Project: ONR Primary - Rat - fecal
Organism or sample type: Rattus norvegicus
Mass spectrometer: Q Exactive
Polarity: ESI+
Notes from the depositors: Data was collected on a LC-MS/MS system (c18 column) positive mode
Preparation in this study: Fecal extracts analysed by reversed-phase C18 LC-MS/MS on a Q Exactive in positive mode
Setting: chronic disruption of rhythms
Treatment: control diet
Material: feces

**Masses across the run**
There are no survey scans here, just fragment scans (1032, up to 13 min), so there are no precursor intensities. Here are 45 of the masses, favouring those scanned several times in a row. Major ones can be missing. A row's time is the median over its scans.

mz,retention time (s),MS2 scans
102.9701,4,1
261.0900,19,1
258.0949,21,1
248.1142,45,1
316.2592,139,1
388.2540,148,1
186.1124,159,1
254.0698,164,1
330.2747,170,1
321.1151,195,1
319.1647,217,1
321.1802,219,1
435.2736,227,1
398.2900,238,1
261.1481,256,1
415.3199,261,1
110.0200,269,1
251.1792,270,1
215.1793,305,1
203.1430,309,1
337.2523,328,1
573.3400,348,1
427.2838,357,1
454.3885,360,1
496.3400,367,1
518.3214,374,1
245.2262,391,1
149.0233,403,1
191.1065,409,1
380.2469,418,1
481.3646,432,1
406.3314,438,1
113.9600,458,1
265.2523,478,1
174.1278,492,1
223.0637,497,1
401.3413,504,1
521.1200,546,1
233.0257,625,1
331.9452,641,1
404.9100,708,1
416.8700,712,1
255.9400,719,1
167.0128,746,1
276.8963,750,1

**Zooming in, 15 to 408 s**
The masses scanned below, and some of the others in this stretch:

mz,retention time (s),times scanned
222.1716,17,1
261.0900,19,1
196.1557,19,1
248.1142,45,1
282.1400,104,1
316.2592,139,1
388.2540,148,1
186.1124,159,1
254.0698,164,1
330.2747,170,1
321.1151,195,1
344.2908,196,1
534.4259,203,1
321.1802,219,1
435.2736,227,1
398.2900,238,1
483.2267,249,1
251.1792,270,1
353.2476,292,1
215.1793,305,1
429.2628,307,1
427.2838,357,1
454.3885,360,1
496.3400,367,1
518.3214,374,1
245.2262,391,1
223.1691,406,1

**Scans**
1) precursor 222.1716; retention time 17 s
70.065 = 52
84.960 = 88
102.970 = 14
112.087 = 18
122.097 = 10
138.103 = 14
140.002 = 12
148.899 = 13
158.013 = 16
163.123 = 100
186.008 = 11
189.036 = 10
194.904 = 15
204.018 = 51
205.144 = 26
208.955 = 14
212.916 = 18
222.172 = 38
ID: Tentative composition C11H20N5+. This spectrum alone may not be enough to confirm it.

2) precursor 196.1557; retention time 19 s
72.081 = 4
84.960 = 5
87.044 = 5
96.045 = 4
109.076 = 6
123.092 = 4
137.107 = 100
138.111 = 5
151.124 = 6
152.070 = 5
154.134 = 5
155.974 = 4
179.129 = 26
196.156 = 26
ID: C9H18N5+; most likely C9H17N5 as [M+H]+. No structure assigned. (p = 0.86)

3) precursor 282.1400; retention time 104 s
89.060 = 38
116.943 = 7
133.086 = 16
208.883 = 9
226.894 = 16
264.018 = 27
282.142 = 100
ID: Unassigned.

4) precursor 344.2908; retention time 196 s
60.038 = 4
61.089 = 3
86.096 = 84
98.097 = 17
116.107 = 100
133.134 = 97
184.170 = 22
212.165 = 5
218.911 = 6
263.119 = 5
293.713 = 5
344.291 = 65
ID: C18H38N3O3+; most likely C18H37N3O3 as [M+H]+. No structure assigned. (p = 0.93)

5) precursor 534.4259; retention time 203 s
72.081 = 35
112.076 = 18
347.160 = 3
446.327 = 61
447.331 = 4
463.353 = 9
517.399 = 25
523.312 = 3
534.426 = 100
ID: Ion formula C31H56N3O4+; adduct and structure open. (p = 1.00)

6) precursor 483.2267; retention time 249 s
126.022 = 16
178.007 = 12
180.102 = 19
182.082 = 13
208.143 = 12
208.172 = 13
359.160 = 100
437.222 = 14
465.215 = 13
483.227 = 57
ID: Level 4: C23H27FN8O3 | [M+H]+.

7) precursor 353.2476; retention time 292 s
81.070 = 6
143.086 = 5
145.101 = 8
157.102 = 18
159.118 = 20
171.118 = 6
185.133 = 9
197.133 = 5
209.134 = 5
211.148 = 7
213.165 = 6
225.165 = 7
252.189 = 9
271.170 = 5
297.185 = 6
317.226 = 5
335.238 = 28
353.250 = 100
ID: Neutral losses: H2O to 335.238, C4H8 to 297.185. By mass alone: 159.118 C12H15+, 145.101 C11H13+, 143.086 C11H11+, 81.070 C6H9+.

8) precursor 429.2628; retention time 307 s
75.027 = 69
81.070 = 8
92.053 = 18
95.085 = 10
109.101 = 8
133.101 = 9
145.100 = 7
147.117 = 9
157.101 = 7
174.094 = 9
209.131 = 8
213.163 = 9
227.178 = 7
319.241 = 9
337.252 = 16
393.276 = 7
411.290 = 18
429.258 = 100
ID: By mass alone: 147.117 C11H15+, 133.101 C10H13+, 109.101 C8H13+, 95.085 C7H11+, 81.070 C6H9+.

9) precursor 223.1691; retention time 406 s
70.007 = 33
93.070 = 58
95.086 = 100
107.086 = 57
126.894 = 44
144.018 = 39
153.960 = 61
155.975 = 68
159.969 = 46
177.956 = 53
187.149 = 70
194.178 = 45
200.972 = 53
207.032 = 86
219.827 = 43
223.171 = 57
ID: Tentative composition C14H23O2+.

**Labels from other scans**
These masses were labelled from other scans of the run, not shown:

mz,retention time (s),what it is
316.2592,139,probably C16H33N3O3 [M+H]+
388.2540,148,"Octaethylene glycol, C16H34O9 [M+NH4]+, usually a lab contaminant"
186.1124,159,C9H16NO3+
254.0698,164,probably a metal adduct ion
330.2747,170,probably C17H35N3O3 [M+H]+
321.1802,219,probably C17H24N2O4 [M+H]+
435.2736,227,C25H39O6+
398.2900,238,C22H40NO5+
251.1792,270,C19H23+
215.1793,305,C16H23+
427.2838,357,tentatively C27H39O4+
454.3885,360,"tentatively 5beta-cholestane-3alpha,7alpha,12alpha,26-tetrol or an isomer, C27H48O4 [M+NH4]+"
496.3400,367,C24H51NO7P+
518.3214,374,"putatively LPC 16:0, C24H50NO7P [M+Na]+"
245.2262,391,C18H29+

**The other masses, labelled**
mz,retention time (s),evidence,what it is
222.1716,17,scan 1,tentatively C11H20N5+
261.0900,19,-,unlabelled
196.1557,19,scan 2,probably C9H17N5 [M+H]+
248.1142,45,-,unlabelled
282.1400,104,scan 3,unlabelled
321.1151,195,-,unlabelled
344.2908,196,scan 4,probably C18H37N3O3 [M+H]+
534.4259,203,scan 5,C31H56N3O4+
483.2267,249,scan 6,probably C23H27FN8O3 [M+H]+
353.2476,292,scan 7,unlabelled
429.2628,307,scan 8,unlabelled
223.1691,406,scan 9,tentatively C14H23O2+